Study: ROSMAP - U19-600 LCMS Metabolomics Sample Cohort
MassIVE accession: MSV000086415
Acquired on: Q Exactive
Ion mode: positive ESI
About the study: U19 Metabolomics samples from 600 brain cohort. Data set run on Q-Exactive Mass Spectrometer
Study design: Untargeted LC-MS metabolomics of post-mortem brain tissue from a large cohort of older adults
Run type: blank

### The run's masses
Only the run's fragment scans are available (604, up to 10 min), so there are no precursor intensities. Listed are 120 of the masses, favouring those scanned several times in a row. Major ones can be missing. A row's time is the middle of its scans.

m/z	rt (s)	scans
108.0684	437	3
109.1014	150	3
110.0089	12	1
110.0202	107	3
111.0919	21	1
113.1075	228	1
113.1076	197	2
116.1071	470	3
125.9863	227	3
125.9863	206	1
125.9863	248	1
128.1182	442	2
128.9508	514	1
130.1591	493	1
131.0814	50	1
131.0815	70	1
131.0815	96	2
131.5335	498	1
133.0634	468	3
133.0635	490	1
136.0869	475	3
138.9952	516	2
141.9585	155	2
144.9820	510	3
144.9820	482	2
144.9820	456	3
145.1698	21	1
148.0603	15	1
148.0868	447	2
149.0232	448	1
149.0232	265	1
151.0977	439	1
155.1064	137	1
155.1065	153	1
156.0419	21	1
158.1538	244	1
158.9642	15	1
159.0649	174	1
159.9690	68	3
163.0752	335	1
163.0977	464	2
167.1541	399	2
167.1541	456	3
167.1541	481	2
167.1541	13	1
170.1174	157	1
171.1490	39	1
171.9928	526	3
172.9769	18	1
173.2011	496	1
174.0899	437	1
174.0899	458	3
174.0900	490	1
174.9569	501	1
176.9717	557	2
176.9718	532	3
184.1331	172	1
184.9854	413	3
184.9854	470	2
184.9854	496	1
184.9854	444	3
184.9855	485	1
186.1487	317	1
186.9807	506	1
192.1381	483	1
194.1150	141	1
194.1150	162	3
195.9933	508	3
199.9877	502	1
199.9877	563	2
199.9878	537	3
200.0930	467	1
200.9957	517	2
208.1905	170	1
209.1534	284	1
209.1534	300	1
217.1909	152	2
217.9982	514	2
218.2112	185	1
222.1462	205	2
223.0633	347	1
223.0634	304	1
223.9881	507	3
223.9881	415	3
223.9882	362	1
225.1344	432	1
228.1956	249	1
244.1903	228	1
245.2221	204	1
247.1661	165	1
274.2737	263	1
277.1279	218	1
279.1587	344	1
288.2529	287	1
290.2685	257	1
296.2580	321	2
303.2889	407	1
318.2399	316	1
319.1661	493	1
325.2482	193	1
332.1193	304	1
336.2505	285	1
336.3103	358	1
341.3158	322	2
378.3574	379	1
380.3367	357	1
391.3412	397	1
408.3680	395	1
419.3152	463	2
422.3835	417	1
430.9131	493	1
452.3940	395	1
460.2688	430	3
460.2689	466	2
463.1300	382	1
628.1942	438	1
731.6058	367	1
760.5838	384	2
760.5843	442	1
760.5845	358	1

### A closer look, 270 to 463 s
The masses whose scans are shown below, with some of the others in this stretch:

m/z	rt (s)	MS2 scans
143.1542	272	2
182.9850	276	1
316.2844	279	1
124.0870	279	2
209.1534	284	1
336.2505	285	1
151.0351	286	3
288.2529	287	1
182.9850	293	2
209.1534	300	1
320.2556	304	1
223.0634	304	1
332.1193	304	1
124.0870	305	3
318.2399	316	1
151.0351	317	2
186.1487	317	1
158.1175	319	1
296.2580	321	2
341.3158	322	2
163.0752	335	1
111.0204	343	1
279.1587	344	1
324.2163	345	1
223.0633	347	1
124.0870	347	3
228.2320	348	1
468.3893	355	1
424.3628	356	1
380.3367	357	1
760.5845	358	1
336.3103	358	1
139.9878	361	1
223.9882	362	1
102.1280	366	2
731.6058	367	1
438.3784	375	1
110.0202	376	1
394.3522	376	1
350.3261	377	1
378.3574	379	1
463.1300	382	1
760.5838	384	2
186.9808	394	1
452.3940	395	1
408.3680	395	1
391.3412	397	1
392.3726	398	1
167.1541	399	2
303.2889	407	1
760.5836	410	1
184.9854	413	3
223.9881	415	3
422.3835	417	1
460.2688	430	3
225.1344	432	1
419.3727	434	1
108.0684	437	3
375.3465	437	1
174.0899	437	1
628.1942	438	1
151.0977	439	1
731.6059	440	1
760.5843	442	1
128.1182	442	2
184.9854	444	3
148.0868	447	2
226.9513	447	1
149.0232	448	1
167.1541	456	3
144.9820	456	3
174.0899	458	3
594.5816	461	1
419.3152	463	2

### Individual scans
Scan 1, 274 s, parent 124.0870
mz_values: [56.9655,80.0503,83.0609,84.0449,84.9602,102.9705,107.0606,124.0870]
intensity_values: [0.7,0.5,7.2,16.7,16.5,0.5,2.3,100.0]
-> Best ion formula, uncertain: C6H10N3+.

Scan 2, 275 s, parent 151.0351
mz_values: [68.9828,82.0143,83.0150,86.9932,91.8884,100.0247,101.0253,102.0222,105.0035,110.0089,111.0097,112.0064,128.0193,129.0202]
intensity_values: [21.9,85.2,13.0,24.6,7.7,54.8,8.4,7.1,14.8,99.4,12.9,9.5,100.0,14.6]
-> Probably not a sample metabolite as such: magnesium adduct ion, MgC5H7N2O2+.

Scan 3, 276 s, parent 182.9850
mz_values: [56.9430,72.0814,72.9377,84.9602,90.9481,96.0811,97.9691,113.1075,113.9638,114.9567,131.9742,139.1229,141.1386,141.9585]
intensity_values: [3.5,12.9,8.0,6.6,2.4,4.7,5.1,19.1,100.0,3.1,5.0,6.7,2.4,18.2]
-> Likely inorganic or metal-containing ion.

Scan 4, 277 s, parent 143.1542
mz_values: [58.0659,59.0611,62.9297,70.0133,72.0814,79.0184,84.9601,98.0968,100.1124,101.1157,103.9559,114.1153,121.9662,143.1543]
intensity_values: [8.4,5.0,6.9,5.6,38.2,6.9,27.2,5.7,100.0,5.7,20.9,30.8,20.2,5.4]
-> Likely formula C8H18N2 ([M+H]+, ion C8H19N2+).
Peak formulas, by exact mass: 58.0659: C3H8N+ loss of C5H11N; 59.0611: C2H7N2+ loss of C6H12; 72.0814: C4H10N+ loss of C4H9N; 98.0968: C6H12N+ loss of C2H7N; 100.1124: C6H14N+ loss of C2H5N; 143.1543: precursor

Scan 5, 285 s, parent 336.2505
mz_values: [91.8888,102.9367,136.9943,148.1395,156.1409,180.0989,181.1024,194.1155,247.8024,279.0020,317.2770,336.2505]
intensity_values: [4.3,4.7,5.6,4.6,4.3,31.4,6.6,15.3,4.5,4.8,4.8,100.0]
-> Best ion formula, uncertain: C18H35NNaO3+. A better scan would help confirm this.
Peak formulas, by exact mass: 180.0989: C8H15NNaO2+; 194.1155: C9H17NNaO2+; 336.2505: precursor
Ranked candidates for C18H35NO3 [M+Na]+: N-palmitoylglycine, CCCCCCCCCCCCCCCC(=O)NCC(=O)O (0.33); 9-(nonanoylamino)nonanoic Acid, CCCCCCCCC(=O)NCCCCCCCCC(=O)O (0.04); none of these (0.63)

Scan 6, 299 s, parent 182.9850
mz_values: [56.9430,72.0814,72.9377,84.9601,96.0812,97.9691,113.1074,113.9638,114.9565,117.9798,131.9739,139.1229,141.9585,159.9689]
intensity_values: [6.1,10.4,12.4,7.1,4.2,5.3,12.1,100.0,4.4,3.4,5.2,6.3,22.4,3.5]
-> Likely inorganic or metal-containing ion.

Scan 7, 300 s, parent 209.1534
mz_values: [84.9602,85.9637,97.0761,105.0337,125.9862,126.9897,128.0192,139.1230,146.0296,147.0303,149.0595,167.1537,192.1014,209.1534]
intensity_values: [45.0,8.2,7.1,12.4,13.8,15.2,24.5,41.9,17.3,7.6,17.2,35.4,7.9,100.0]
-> Composition C13H21O2+; not identified further. A better scan would help confirm this. Some main peaks are unassigned, so the spectrum may be mixed.

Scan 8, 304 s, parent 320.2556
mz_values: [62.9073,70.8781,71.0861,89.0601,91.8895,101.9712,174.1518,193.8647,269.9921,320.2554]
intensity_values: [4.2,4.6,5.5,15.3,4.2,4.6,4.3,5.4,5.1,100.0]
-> Best ion formula, uncertain: C18H35NNaO2+. This ion alone may not settle the call.

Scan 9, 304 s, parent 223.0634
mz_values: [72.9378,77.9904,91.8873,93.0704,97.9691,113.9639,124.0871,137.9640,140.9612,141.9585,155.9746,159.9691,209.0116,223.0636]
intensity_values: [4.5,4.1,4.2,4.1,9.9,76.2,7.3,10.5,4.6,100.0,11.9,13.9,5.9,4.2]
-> Likely inorganic or metal-containing ion.

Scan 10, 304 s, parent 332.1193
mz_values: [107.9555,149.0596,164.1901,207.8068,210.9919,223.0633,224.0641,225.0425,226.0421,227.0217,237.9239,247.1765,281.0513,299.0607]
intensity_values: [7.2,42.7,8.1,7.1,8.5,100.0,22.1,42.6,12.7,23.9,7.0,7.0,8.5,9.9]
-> Likely siloxane background ion.

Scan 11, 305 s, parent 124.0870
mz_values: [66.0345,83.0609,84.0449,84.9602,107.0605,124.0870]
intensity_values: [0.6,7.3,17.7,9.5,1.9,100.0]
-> Best ion formula, uncertain: C6H10N3+.

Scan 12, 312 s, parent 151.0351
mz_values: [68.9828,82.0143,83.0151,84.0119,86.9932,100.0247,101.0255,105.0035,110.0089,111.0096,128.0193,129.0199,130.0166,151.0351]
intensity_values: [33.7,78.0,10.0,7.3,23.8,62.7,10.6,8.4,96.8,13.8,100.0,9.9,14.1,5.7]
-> Probably not a sample metabolite as such: magnesium adduct ion, MgC5H7N2O2+.

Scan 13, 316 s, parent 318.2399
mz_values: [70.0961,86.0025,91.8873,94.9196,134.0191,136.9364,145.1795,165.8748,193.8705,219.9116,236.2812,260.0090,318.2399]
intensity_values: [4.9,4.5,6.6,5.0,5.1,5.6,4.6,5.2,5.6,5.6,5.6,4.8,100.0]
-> Composition C18H33NNaO2+; not identified further. This ion alone may not settle the call.

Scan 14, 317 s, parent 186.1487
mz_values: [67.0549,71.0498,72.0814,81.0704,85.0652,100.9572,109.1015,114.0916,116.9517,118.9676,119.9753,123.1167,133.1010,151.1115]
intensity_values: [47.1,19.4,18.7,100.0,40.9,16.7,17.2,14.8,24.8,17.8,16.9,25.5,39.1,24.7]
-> Likely formula C10H16O2 ([M+NH4]+, ion C10H20NO2+).
Peak formulas, by exact mass: 67.0549: C5H7+; 71.0498: C4H7O+; 81.0704: C6H9+; 85.0652: C5H9O+; 109.1015: C8H13+ loss of C2H7NO2; 123.1167: C9H15+ loss of CH5NO2; 133.1010: C10H13+ loss of 2 H2O + NH3; 151.1115: C10H15O+ loss of H2O + NH3

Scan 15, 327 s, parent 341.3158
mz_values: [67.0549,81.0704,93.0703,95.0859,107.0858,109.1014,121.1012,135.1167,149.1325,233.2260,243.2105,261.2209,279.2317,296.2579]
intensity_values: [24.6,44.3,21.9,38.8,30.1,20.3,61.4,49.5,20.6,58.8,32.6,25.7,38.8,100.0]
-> Best ion formula, uncertain: C20H41N2O2+. A better scan would help confirm this.
Peak formulas, by exact mass: 67.0549: C5H7+; 81.0704: C6H9+; 93.0703: C7H9+; 95.0859: C7H11+; 107.0858: C8H11+; 109.1014: C8H13+; 121.1012: C9H13+; 135.1167: C10H15+; 149.1325: C11H17+; 233.2260: C17H29+; 296.2579: C18H34NO2+ loss of C2H7N
Ranked candidates for C20H40N2O2 [M+H]+: CC(C)CCC(CC(=O)NCCCN(C)C)C1CCOC(C)(C)C1 (0.20); none of these (0.80)

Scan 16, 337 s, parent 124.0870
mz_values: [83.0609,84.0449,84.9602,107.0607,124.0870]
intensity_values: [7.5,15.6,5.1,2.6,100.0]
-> Best ion formula, uncertain: C6H10N3+.

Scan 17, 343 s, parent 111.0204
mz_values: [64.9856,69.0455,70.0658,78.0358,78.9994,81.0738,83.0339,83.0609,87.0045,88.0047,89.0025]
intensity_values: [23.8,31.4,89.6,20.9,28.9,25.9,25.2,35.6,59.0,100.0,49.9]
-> No confident match or formula.

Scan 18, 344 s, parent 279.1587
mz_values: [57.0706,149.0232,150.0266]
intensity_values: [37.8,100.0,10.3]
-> Tentatively Dibutyl phthalate, CCCCOC(=O)c1ccccc1C(=O)OCCCC or a related isomer (C16H22O4, [M+H]+). Class: Benzene and substituted derivatives.
Peak formulas, by exact mass: 57.0706: C4H9+; 149.0232: C8H5O3+

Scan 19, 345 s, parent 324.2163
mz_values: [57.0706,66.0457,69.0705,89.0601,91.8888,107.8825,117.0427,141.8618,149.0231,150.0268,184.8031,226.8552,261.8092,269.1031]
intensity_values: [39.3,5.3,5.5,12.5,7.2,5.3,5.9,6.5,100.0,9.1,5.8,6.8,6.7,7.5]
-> Composition C18H30NO4+; not identified further. Class: Benzene and substituted derivatives. A better scan would help confirm this.
Peak formulas, by exact mass: 57.0706: C4H9+; 69.0705: C5H9+; 149.0231: C8H5O3+
Ranked candidates for C18H26O4 [M+NH4]+: Dipentyl phthalate, CCCCCOC(=O)c1ccccc1C(=O)OCCCCC (0.25); Decyl hydrogen phthalate, CCCCCCCCCCOC(=O)c1ccccc1C(=O)O (0.03); none of these (0.72)

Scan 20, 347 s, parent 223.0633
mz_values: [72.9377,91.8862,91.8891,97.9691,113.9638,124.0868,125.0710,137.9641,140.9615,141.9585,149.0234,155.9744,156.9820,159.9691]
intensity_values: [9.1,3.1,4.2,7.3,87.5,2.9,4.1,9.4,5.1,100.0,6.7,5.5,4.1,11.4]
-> Likely inorganic or metal-containing ion.

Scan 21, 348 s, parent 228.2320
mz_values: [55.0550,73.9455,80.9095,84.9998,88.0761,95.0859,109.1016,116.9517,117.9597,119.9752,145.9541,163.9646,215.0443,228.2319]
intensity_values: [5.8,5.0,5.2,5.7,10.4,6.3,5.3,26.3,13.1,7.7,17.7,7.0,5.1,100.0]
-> Composition C14H30NO+; not identified further. A better scan would help confirm this.

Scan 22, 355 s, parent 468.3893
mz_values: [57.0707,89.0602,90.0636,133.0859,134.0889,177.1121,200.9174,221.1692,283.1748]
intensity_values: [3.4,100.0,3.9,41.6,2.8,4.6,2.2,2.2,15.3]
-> Likely formula C24H50O7 ([M+NH4]+, ion C24H54NO7+). Class: Organooxygen compounds.
Peak formulas, by exact mass: 283.1748: C12H27O7+
Ranked candidates for C24H50O7 [M+NH4]+: Hexaethylene glycol monododecyl ether, CCCCCCCCCCCCOCCOCCOCCOCCOCCOCCO (0.15); CCCCCCCCCCC(C)OCCOCCOCCOCCOCCOCCO (in silico) (0.05); CCCCCCCC(CCCC)OCCOCCOCCOCCOCCOCCO (0.04); none of these (0.76)

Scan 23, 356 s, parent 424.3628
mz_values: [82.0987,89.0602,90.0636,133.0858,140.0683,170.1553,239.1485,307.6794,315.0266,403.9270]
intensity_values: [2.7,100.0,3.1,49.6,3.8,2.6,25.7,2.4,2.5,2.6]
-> [M+NH4]+ of C22H46O6; probably Laureth-5, CCCCCCCCCCCCOCCOCCOCCOCCOCCO or a near isomer. Class: Organooxygen compounds.
Peak formulas, by exact mass: 239.1485: C10H23O6+
Ranked candidates for C22H46O6 [M+NH4]+: Laureth-5, CCCCCCCCCCCCOCCOCCOCCOCCOCCO (0.48); CCCCCCCCCCC(C)OCCOCCOCCOCCOCCO (0.17); CCCCCCCCCC(CC)OCCOCCOCCOCCOCCO (0.09); CCCCCCCC(CCCC)OCCOCCOCCOCCOCCO (0.04); none of these (0.22)

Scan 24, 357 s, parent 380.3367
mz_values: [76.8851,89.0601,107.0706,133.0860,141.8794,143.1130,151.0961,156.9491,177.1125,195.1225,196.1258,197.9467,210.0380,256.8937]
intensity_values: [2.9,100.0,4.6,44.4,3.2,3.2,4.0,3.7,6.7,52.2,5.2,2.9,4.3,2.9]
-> Tentatively 3,6,9,12-Tetraoxatetracosan-1-ol, CCCCCCCCCCCCOCCOCCOCCOCCO or a related isomer (C20H42O5, [M+NH4]+).
Peak formulas, by exact mass: 107.0706: C4H11O3+; 195.1225: C8H19O5+

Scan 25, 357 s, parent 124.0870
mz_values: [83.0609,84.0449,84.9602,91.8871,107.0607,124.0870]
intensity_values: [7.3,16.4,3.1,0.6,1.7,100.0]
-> Best ion formula, uncertain: C6H10N3+.

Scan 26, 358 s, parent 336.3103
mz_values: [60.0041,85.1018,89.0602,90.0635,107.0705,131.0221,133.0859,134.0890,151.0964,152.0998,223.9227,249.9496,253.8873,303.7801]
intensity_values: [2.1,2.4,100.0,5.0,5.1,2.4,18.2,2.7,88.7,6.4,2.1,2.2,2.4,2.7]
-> Tentatively Triethylene Glycol Monododecyl Ether, CCCCCCCCCCCCOCCOCCOCCO or a related isomer (C18H38O4, [M+NH4]+). Class: Organooxygen compounds.
Peak formulas, by exact mass: 107.0705: C4H11O3+; 151.0964: C6H15O4+

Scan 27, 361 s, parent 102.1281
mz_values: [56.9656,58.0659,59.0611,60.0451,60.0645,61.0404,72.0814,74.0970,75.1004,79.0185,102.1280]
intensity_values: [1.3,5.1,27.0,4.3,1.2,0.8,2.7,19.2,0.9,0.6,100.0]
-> Composition C6H16N+; not identified further.

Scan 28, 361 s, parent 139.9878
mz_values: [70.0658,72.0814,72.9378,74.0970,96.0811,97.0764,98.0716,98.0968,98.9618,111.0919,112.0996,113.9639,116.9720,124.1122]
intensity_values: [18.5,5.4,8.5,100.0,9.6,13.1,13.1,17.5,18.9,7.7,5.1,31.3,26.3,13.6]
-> Likely inorganic or metal-containing ion. A better scan would help confirm this.

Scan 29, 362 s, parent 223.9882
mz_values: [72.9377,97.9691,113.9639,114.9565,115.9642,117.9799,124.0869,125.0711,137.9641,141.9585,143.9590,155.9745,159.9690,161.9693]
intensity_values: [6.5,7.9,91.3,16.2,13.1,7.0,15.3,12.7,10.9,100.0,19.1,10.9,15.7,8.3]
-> Likely inorganic or metal-containing ion.

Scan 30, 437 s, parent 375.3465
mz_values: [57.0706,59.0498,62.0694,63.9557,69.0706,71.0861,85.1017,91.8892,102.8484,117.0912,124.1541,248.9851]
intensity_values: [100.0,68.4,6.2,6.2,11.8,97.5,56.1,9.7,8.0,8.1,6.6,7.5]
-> Likely formula C22H46O4 ([M+H]+, ion C22H47O4+).
Peak formulas, by exact mass: 57.0706: C4H9+; 59.0498: C3H7O+; 69.0706: C5H9+; 71.0861: C5H11+; 85.1017: C6H13+; 117.0912: C6H13O2+
Ranked candidates for C22H46O4 [M+H]+: 2-[2-[2-(11-methyldodecoxy)propoxy]propoxy]propan-1-ol, CC(C)CCCCCCCCCCOC(C)COC(C)COC(C)CO (0.09); CCCCCCCCCCCCCOCC(C)OCC(C)OCC(C)O (in silico) (0.07); none of these (0.84)

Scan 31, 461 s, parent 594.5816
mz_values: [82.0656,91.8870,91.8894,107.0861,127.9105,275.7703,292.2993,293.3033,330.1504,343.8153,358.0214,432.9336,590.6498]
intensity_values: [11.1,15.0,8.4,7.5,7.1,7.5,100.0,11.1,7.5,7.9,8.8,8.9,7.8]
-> Probably Cer 38:1;O2, C38H75NO3, as [M+H]+.
Peak formulas, by exact mass: 82.0656: C5H8N+; 107.0861: C8H11+; 292.2993: C20H38N+

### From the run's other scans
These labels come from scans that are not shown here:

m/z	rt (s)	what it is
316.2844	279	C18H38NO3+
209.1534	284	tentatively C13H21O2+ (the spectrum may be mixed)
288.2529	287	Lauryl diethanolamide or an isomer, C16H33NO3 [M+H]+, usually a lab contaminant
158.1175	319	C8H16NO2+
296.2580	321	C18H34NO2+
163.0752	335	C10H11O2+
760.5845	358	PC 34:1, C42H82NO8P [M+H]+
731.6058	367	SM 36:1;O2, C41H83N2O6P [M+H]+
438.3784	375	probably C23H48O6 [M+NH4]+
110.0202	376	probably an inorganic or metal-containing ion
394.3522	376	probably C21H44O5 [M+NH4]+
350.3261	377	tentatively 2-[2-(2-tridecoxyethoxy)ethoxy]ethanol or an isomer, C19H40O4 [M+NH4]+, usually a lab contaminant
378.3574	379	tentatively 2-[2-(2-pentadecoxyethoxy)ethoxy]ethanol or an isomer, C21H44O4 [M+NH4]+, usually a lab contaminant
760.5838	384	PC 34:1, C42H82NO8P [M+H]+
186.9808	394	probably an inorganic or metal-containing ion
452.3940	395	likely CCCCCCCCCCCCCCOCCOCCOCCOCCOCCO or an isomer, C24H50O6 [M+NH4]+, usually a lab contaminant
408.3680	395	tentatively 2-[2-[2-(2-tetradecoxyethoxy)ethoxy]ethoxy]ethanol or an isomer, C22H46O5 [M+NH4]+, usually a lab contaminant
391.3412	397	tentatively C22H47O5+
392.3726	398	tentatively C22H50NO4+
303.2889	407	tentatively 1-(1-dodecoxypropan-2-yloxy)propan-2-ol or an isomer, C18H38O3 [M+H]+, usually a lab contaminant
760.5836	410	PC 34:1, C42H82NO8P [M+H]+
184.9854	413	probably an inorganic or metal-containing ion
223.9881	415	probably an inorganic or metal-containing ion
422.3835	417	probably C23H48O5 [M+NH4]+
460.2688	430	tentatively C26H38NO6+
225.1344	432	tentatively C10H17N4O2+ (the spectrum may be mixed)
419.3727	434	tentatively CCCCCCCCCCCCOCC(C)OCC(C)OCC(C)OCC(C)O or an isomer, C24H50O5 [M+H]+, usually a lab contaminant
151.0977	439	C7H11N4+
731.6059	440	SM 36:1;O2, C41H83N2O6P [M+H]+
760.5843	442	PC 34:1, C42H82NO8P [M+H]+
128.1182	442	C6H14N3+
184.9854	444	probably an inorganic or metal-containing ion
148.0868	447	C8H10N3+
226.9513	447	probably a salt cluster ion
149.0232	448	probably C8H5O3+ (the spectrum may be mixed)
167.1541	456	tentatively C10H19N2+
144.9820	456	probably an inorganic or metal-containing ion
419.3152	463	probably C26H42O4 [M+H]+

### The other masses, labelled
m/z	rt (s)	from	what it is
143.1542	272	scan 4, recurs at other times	probably C8H18N2 [M+H]+ (perhaps background, or a peak's tail)
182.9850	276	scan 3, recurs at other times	probably an inorganic or metal-containing ion (perhaps background, or a peak's tail)
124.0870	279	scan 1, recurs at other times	tentatively C6H10N3+ (perhaps background, or a peak's tail)
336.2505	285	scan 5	tentatively C18H35NNaO3+
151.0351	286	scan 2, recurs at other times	probably a magnesium adduct ion (perhaps background, or a peak's tail)
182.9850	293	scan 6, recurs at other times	probably an inorganic or metal-containing ion (perhaps background, or a peak's tail)
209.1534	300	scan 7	probably C13H21O2+ (the spectrum may be mixed)
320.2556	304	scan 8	tentatively C18H35NNaO2+
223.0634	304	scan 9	probably an inorganic or metal-containing ion
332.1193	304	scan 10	probably a siloxane background ion
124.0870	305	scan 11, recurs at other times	tentatively C6H10N3+ (perhaps background, or a peak's tail)
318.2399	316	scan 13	probably C18H33NNaO2+
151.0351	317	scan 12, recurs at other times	probably a magnesium adduct ion (perhaps background, or a peak's tail)
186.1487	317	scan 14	probably C10H16O2 [M+NH4]+
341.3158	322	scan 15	tentatively C20H41N2O2+
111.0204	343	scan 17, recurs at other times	not assigned (perhaps background, or a peak's tail)
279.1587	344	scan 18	tentatively Dibutyl phthalate or an isomer, C16H22O4 [M+H]+, usually a lab contaminant
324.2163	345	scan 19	probably C18H30NO4+
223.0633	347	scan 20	probably an inorganic or metal-containing ion
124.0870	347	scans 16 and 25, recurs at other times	tentatively C6H10N3+ (perhaps background, or a peak's tail)
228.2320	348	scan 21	probably C14H30NO+
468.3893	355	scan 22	probably C24H50O7 [M+NH4]+
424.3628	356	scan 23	likely Laureth-5 or an isomer, C22H46O6 [M+NH4]+, usually a lab contaminant
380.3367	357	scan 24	tentatively 3,6,9,12-Tetraoxatetracosan-1-ol or an isomer, C20H42O5 [M+NH4]+, usually a lab contaminant
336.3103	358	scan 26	tentatively Triethylene Glycol Monododecyl Ether or an isomer, C18H38O4 [M+NH4]+, usually a lab contaminant
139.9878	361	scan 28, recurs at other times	probably an inorganic or metal-containing ion (perhaps background, or a peak's tail)
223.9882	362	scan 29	probably an inorganic or metal-containing ion
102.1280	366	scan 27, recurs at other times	probably C6H16N+ (perhaps background, or a peak's tail)
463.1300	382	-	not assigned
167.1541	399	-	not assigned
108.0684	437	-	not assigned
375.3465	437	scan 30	probably C22H46O4 [M+H]+
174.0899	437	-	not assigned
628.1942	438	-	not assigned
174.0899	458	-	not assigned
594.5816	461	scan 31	likely Cer 38:1;O2, C38H75NO3 [M+H]+